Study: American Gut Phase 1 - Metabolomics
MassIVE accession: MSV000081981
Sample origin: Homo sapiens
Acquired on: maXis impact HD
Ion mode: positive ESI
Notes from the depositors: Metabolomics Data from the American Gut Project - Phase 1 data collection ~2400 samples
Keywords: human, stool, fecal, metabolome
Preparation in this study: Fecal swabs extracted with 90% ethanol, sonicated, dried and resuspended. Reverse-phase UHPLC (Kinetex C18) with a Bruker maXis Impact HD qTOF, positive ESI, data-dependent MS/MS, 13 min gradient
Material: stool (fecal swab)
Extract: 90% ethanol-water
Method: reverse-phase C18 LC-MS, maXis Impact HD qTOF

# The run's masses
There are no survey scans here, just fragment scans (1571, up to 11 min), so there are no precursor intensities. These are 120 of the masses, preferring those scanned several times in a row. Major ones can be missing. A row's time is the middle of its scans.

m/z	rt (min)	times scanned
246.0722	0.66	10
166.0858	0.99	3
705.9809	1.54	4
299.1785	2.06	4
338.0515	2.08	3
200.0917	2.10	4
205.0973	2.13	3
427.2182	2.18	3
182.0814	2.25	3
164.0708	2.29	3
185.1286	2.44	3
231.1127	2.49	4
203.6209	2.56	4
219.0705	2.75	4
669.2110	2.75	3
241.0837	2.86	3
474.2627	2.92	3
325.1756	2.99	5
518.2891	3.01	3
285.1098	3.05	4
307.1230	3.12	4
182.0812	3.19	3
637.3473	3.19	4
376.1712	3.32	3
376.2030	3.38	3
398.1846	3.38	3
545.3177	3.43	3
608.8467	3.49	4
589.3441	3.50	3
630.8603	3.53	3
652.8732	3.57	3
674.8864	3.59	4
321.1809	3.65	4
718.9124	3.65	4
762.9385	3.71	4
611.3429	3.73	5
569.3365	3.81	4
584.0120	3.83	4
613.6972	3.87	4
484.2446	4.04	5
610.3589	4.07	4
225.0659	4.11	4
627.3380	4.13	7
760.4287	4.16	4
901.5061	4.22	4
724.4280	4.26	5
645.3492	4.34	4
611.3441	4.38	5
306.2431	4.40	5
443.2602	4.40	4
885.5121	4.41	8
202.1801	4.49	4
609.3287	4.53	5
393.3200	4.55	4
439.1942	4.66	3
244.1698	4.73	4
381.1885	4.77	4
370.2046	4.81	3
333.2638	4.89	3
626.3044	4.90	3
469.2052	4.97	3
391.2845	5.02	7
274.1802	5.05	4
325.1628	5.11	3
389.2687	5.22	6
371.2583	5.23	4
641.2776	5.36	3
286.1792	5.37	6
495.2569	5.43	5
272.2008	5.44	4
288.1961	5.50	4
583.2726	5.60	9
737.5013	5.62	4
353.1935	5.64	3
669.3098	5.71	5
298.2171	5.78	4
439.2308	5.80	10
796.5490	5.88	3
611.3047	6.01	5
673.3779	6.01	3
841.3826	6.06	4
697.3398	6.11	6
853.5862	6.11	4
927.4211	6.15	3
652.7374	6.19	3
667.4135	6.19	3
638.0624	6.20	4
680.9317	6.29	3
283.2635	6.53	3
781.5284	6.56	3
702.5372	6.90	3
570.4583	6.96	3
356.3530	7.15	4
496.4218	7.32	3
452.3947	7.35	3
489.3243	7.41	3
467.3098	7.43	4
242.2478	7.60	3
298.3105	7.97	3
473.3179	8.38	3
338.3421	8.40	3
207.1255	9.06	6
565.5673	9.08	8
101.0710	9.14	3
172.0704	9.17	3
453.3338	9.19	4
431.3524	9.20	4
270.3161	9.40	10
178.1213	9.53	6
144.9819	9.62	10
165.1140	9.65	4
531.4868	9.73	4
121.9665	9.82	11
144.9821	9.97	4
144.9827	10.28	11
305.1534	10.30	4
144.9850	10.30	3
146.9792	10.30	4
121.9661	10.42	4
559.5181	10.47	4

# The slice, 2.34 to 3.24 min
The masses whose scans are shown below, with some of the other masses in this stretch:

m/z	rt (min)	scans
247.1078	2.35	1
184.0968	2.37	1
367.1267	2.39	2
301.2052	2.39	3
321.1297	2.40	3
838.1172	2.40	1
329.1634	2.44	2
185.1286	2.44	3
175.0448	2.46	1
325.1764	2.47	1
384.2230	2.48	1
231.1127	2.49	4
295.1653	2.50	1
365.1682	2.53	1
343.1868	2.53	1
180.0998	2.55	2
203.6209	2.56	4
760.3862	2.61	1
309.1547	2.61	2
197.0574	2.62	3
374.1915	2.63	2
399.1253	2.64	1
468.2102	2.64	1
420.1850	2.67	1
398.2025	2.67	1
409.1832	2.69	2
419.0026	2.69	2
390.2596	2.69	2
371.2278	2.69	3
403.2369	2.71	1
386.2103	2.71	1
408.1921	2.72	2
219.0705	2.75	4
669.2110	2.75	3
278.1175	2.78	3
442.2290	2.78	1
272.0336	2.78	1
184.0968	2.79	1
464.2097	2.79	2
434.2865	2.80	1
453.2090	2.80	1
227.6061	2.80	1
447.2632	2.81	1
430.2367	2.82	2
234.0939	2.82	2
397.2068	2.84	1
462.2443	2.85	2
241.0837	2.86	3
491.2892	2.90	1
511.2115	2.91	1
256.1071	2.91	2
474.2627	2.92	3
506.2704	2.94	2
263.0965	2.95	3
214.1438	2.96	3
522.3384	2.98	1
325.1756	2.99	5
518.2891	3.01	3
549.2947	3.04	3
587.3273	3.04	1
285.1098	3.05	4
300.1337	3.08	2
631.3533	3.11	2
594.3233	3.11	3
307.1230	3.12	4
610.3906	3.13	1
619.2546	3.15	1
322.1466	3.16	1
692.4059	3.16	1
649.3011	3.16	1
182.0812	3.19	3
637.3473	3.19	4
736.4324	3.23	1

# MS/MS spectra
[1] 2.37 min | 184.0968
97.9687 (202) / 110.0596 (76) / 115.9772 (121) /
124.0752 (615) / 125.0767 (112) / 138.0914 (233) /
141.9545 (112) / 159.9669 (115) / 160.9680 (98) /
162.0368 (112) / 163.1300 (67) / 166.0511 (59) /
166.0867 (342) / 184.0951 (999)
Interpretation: Likely formula C9H13NO3 ([M+H]+, ion C9H14NO3+). This scan alone may not settle the call. (p = 0.84).
Annotated peaks:
- 110.0596 = C6H8NO+ loss of C3H6O2
- 124.0752 = C7H10NO+ loss of C2H4O2
- 138.0914 = C8H12NO+ loss of CH2O2
- 166.0867 = C9H12NO2+ loss of H2O
- 184.0951 = C9H14NO3+ precursor
Possible structures for C9H13NO3 [M+H]+ (probability):
- CC1(C)OC(=O)C2C(=O)NCCC21 (0.06)
- O=C(O)CC12CCCN1C(=O)CC2 (in silico) (0.04)
- something else (0.90)

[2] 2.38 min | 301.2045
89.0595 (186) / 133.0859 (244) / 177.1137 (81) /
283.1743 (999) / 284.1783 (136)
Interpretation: Low-mass fragments fit 89.0595 C4H9O2+. Often a marker: 89.0595 (polyethylene glycol unit); isomers are possible. Formula: undetermined. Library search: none.

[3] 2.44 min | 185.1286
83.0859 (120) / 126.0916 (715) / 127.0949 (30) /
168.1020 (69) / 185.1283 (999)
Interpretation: Likely formula C9H16N2O2 ([M+H]+, ion C9H17N2O2+). (p = 0.88).
Annotated peaks:
- 83.0859 = C6H11+
- 126.0916 = C7H12NO+ loss of C2H5NO
- 168.1020 = C9H14NO2+ loss of NH3
- 185.1283 = C9H17N2O2+ precursor

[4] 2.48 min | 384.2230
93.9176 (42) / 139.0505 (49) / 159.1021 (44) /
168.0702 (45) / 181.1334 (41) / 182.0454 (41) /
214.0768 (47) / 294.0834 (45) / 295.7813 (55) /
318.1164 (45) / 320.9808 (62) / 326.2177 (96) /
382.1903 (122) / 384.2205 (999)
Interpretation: Low-mass fragments fit 159.1021 C8H15O3+. Formula: undetermined. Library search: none.

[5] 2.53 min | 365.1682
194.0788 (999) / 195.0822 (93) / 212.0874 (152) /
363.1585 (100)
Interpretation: Tentative composition C21H22N3O3+. What was isolated is the M+1 isotope of that ion.

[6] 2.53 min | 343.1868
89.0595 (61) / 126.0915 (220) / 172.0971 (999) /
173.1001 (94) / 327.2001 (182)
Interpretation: The ion is C16H27N2O6+. (p = 0.99).
Annotated peaks:
- 89.0595 = C4H9O2+
- 126.0915 = C7H12NO+
- 172.0971 = C8H14NO3+

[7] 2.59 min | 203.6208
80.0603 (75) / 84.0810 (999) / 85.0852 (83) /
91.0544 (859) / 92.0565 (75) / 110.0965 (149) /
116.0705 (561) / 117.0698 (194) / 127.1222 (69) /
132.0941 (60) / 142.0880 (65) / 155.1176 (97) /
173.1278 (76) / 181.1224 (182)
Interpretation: Formula: undetermined. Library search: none.

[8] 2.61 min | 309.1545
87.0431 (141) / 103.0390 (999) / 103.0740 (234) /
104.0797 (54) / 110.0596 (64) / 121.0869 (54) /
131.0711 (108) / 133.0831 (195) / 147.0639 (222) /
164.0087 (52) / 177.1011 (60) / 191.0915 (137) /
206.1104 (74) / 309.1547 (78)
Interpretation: Tentative composition C13H25O8+. This scan alone may not settle the call. (p = 0.71).
Annotated peaks:
- 87.0431 = C4H7O2+
- 103.0390 = C4H7O3+
- 147.0639 = C6H11O4+
- 191.0915 = C8H15O5+
- 309.1547 = C13H25O8+ precursor

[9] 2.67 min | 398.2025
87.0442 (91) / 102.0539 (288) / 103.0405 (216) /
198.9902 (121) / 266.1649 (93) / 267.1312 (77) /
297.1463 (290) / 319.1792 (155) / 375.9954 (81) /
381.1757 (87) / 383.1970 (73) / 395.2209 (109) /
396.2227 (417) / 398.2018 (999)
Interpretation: Mass differences fit NH3 to 381.1757. Low-mass fragments fit 102.0539 C4H8NO2+, 87.0442 C4H7O2+. Formula: undetermined. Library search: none.

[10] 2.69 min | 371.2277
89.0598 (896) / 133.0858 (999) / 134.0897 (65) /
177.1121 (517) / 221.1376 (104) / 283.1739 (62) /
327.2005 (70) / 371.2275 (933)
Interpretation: The ion is C16H35O9+. (p = 0.99).
Annotated peaks:
- 89.0598 = C4H9O2+
- 177.1121 = C8H17O4+
- 221.1376 = C10H21O5+
- 283.1739 = C12H27O7+ loss of C4H8O2
- 327.2005 = C14H31O8+ loss of C2H4O
- 371.2275 = C16H35O9+ precursor

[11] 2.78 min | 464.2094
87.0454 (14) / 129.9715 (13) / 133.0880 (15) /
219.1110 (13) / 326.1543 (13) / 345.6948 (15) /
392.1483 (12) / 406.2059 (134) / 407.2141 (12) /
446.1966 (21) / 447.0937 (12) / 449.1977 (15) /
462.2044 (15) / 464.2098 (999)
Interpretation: Mass differences fit H2O to 446.1966. Candidate ion formulas, none certain: C24H34NO6S+ 0.19. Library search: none.

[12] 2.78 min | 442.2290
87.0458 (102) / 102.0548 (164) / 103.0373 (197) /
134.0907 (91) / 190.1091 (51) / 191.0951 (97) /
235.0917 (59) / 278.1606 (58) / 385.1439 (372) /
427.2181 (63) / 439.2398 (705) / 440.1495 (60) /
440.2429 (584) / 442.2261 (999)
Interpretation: Low-mass fragments fit 102.0548 C4H8NO2+. Formula: undetermined. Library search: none.

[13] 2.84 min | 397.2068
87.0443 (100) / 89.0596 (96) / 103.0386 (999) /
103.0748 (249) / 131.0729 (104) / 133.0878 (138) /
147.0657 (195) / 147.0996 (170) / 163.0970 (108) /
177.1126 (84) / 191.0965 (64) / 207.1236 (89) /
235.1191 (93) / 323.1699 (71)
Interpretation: Tentative composition C17H33O10+. This scan alone may not settle the call. (p = 0.59).
Annotated peaks:
- 87.0443 = C4H7O2+
- 89.0596 = C4H9O2+
- 103.0386 = C4H7O3+
- 103.0748 = C5H11O2+
- 147.0657 = C6H11O4+
- 163.0970 = C7H15O4+
- 177.1126 = C8H17O4+
- 323.1699 = C14H27O8+ loss of C3H6O2

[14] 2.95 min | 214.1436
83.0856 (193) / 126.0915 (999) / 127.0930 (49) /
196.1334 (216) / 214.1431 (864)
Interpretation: The ion is C11H20NO3+. (p = 1.00).
Annotated peaks:
- 83.0856 = C6H11+
- 126.0915 = C7H12NO+ loss of C4H8O2
- 196.1334 = C11H18NO2+ loss of H2O
- 214.1431 = C11H20NO3+ precursor

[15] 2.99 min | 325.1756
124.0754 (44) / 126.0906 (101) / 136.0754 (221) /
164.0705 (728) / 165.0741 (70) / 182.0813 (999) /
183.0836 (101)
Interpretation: Tentative composition C16H25N2O5+. Another ion of the same compound would help confirm this. (p = 0.81).
Annotated peaks:
- 124.0754 = C7H10NO+
- 126.0906 = C7H12NO+
- 136.0754 = C8H10NO+
- 164.0705 = C9H10NO2+
- 182.0813 = C9H12NO3+

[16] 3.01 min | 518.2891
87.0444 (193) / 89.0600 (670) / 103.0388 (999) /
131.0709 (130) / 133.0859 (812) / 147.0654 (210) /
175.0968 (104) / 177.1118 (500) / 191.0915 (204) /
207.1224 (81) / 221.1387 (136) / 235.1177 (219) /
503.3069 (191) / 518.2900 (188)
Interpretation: Low-mass fragments fit 131.0709 C6H11O3+, 103.0388 C4H7O3+, 89.0600 C4H9O2+, 87.0444 C4H7O2+. Often a marker: 89.0600 (polyethylene glycol unit); isomers are possible. Formula: undetermined. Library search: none.

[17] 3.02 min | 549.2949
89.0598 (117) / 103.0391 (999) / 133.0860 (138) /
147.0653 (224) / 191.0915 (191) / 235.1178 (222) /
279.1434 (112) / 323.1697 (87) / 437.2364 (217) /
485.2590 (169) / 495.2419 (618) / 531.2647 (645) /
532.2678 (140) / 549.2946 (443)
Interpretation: Low-mass fragments fit 103.0391 C4H7O3+, 89.0598 C4H9O2+. Formula: undetermined. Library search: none.

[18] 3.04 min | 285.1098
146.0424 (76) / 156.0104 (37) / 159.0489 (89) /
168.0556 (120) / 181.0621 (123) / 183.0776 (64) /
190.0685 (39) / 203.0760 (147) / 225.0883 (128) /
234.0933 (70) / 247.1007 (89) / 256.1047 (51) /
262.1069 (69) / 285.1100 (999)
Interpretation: Tentative composition C15H18NaO4+. This scan alone may not settle the call.

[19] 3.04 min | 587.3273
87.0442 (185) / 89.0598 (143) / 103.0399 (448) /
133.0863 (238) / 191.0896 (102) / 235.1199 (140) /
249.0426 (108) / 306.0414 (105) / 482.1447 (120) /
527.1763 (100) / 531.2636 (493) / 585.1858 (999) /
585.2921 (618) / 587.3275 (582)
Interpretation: Tentative composition C26H51O14+.

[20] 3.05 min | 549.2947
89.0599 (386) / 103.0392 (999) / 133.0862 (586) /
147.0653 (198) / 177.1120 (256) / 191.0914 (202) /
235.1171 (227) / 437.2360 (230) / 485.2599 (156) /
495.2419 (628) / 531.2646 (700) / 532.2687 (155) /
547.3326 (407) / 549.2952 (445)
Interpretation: Low-mass fragments fit 103.0392 C4H7O3+, 89.0599 C4H9O2+. Often a marker: 89.0599 (polyethylene glycol unit); isomers are possible. Formula: undetermined. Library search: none.

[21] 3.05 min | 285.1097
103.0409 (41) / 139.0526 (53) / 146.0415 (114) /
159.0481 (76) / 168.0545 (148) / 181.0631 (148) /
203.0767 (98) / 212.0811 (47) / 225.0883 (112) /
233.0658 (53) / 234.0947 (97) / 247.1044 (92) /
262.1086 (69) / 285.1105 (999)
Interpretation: Mass differences fit C2H4O2 to 225.0883, C6H10O4 to 139.0526. Formula: undetermined. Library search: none.

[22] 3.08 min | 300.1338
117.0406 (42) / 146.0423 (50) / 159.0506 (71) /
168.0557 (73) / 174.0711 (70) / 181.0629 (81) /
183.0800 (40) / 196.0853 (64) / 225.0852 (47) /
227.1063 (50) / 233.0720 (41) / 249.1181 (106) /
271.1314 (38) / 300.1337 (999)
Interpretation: Tentative composition C11H19ClN7O+. This scan alone may not settle the call.

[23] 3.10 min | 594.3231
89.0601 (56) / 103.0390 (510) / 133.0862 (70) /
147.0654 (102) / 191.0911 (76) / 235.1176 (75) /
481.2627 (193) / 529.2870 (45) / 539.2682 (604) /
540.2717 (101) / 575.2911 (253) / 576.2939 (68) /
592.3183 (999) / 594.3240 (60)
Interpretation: Low-mass fragments fit 103.0390 C4H7O3+, 89.0601 C4H9O2+. Formula: undetermined. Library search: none.

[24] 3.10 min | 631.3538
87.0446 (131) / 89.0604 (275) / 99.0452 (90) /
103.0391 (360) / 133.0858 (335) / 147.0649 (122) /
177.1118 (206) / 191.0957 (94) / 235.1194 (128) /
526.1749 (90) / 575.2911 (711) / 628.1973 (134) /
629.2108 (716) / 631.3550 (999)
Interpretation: Tentative composition C28H55O15+. (p = 0.67).
Annotated peaks:
- 87.0446 = C4H7O2+
- 89.0604 = C4H9O2+
- 103.0391 = C4H7O3+
- 147.0649 = C6H11O4+
- 177.1118 = C8H17O4+
- 575.2911 = C24H47O15+ loss of C4H8
- 631.3550 = C28H55O15+ precursor
Possible structures for C28H54O15 [M+H]+ (probability):
- CC(C)(C)OC(=O)COCCOCCOCCOCCOCCOCCOCCOCCOCCOCCOCC(=O)O (0.21)
- something else (0.79)

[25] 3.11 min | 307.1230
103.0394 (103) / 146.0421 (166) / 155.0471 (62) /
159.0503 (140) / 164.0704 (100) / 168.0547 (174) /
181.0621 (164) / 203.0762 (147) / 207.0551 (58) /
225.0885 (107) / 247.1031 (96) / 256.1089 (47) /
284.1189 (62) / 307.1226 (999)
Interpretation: Low-mass fragments fit 103.0394 C4H7O3+. Formula: undetermined. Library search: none.

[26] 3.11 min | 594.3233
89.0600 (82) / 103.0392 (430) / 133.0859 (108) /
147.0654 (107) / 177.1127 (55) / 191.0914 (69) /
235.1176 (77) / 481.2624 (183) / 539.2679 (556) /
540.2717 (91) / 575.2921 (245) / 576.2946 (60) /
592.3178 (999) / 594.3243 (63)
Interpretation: Low-mass fragments fit 103.0392 C4H7O3+, 89.0600 C4H9O2+. Formula: undetermined. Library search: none.

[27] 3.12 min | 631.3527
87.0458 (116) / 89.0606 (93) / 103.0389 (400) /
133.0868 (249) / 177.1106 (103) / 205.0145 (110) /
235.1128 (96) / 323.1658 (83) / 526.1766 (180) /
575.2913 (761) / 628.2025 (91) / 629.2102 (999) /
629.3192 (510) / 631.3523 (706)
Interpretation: Tentative composition C28H55O15+.

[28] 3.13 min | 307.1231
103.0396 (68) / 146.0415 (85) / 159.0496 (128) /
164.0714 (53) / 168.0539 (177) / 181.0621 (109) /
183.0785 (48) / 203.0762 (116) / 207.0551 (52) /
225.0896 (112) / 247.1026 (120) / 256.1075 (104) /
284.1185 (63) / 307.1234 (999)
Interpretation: Mass differences fit C2H4O2 to 247.1026. Low-mass fragments fit 103.0396 C4H7O3+. Formula: undetermined. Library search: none.

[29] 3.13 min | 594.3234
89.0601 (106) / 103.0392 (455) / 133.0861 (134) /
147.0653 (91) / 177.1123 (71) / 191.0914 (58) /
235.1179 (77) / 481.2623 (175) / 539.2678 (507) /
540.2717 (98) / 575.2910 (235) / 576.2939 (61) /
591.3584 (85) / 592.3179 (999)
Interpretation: Low-mass fragments fit 103.0392 C4H7O3+, 89.0601 C4H9O2+. Formula: undetermined. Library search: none.

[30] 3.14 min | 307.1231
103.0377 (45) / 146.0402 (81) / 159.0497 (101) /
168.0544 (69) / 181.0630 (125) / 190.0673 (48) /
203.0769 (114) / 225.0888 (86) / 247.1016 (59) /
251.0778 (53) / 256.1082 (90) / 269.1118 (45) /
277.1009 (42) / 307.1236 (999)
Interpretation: Mass differences fit C2H4O2 to 247.1016. Formula: undetermined. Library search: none.

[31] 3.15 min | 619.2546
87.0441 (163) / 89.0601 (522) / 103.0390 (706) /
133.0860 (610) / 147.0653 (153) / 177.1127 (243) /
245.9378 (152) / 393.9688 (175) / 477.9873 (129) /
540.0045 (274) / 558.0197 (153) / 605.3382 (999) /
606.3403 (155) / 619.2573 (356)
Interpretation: Low-mass fragments fit 103.0390 C4H7O3+, 89.0601 C4H9O2+, 87.0441 C4H7O2+. Often a marker: 89.0601 (polyethylene glycol unit); isomers are possible. Formula: undetermined. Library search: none.

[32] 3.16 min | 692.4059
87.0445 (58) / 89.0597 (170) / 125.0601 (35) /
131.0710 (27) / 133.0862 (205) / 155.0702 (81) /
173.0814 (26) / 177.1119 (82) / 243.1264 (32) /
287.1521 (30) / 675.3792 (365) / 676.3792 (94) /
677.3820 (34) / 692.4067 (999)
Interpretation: Likely formula C30H58O16 ([M+NH4]+, ion C30H62NO16+). (p = 0.91).
Annotated peaks:
- 87.0445 = C4H7O2+
- 89.0597 = C4H9O2+
- 125.0601 = C7H9O2+
- 131.0710 = C6H11O3+
- 155.0702 = C8H11O3+
- 173.0814 = C8H13O4+
- 177.1119 = C8H17O4+
- 675.3792 = C30H59O16+ loss of NH3
- 692.4067 = C30H62NO16+ precursor
Possible structures for C30H58O16 [M+NH4]+ (probability):
- OCCOCCOCCOCCOCCOCCOC1COC2C(OCCOCCOCCOCCOCCOCCO)COC12 (in silico) (0.08)
- O=C(O)CCCCC(=O)OCCOCCOCCOCCOCCOCCOCCOCCOCCOCCOCCOCCO (0.04)
- O=C(CCCCC(=O)OCCOCCOCCOCCOCCOCCO)OCCOCCOCCOCCOCCOCCO (in silico) (0.03)
- something else (0.85)

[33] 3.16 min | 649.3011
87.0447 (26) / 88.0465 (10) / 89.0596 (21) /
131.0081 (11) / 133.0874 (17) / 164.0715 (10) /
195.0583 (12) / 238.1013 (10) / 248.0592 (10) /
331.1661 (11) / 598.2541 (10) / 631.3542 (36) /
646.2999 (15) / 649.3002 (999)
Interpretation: Low-mass fragments fit 89.0596 C4H9O2+, 87.0447 C4H7O2+. Often a marker: 89.0596 (polyethylene glycol unit); isomers are possible. Formula: undetermined. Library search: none.

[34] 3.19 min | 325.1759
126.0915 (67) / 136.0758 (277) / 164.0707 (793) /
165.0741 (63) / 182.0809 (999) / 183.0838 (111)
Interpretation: Tentative composition C16H25N2O5+. Another ion of the same compound would help confirm this. (p = 0.81).
Annotated peaks:
- 126.0915 = C7H12NO+
- 136.0758 = C8H10NO+
- 164.0707 = C9H10NO2+
- 182.0809 = C9H12NO3+

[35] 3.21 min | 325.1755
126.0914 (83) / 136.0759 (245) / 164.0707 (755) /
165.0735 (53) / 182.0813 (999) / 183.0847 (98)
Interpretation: Tentative composition C16H25N2O5+. Another ion of the same compound would help confirm this. (p = 0.79).
Annotated peaks:
- 126.0914 = C7H12NO+
- 136.0759 = C8H10NO+
- 164.0707 = C9H10NO2+
- 182.0813 = C9H12NO3+

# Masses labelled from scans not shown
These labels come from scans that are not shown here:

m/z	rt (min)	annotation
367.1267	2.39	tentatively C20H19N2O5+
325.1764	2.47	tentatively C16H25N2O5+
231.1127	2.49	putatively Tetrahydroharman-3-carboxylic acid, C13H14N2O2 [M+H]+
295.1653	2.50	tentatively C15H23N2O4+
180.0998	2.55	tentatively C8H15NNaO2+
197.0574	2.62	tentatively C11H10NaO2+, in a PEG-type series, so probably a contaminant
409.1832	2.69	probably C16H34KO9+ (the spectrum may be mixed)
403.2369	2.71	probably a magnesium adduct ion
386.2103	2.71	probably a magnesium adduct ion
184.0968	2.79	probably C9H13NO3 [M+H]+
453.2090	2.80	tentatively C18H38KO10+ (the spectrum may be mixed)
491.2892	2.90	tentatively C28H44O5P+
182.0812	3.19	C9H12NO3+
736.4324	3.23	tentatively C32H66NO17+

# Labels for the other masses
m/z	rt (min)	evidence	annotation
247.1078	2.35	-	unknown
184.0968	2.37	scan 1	probably C9H13NO3 [M+H]+
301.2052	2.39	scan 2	unknown
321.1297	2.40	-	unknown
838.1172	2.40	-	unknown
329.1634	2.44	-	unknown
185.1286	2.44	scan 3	probably C9H16N2O2 [M+H]+
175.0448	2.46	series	likely a PEG-type polymer or detergent, in a series with steps of C2H4O
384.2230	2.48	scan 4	unknown
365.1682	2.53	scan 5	perhaps an isotope peak of C21H22N3O3+
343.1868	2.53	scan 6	C16H27N2O6+
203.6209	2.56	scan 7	unknown
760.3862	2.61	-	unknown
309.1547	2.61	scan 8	tentatively C13H25O8+
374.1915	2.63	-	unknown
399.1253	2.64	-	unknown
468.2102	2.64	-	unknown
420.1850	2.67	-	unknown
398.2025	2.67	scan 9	unknown
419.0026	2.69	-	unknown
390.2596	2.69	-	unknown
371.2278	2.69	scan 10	C16H35O9+
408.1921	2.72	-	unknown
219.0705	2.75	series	likely a PEG-type polymer or detergent, in a series with steps of C2H4O
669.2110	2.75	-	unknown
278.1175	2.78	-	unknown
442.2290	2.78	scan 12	unknown
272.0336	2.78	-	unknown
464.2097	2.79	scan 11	unknown
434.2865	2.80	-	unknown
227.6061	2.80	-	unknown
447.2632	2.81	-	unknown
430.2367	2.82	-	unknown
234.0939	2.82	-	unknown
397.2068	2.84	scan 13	tentatively C17H33O10+
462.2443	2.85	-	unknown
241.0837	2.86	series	likely a PEG-type polymer or detergent, in a series with steps of C2H4O
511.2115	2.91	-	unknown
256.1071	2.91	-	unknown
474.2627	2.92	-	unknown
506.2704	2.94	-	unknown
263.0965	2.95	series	likely a PEG-type polymer or detergent, in a series with steps of C2H4O
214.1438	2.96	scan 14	C11H20NO3+
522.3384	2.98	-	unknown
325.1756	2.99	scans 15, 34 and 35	tentatively C16H25N2O5+
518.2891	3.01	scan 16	unknown
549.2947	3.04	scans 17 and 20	unknown
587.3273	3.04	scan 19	tentatively C26H51O14+
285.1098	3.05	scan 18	tentatively C15H18NaO4+, in a PEG-type series, so probably a contaminant
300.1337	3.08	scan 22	tentatively C11H19ClN7O+
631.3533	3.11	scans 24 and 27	tentatively C28H55O15+
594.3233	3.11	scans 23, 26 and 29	unknown
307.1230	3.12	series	likely a PEG-type polymer or detergent, in a series with steps of C2H4O
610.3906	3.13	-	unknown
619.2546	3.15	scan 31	unknown
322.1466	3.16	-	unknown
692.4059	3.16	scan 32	probably C30H58O16 [M+NH4]+
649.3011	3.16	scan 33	unknown
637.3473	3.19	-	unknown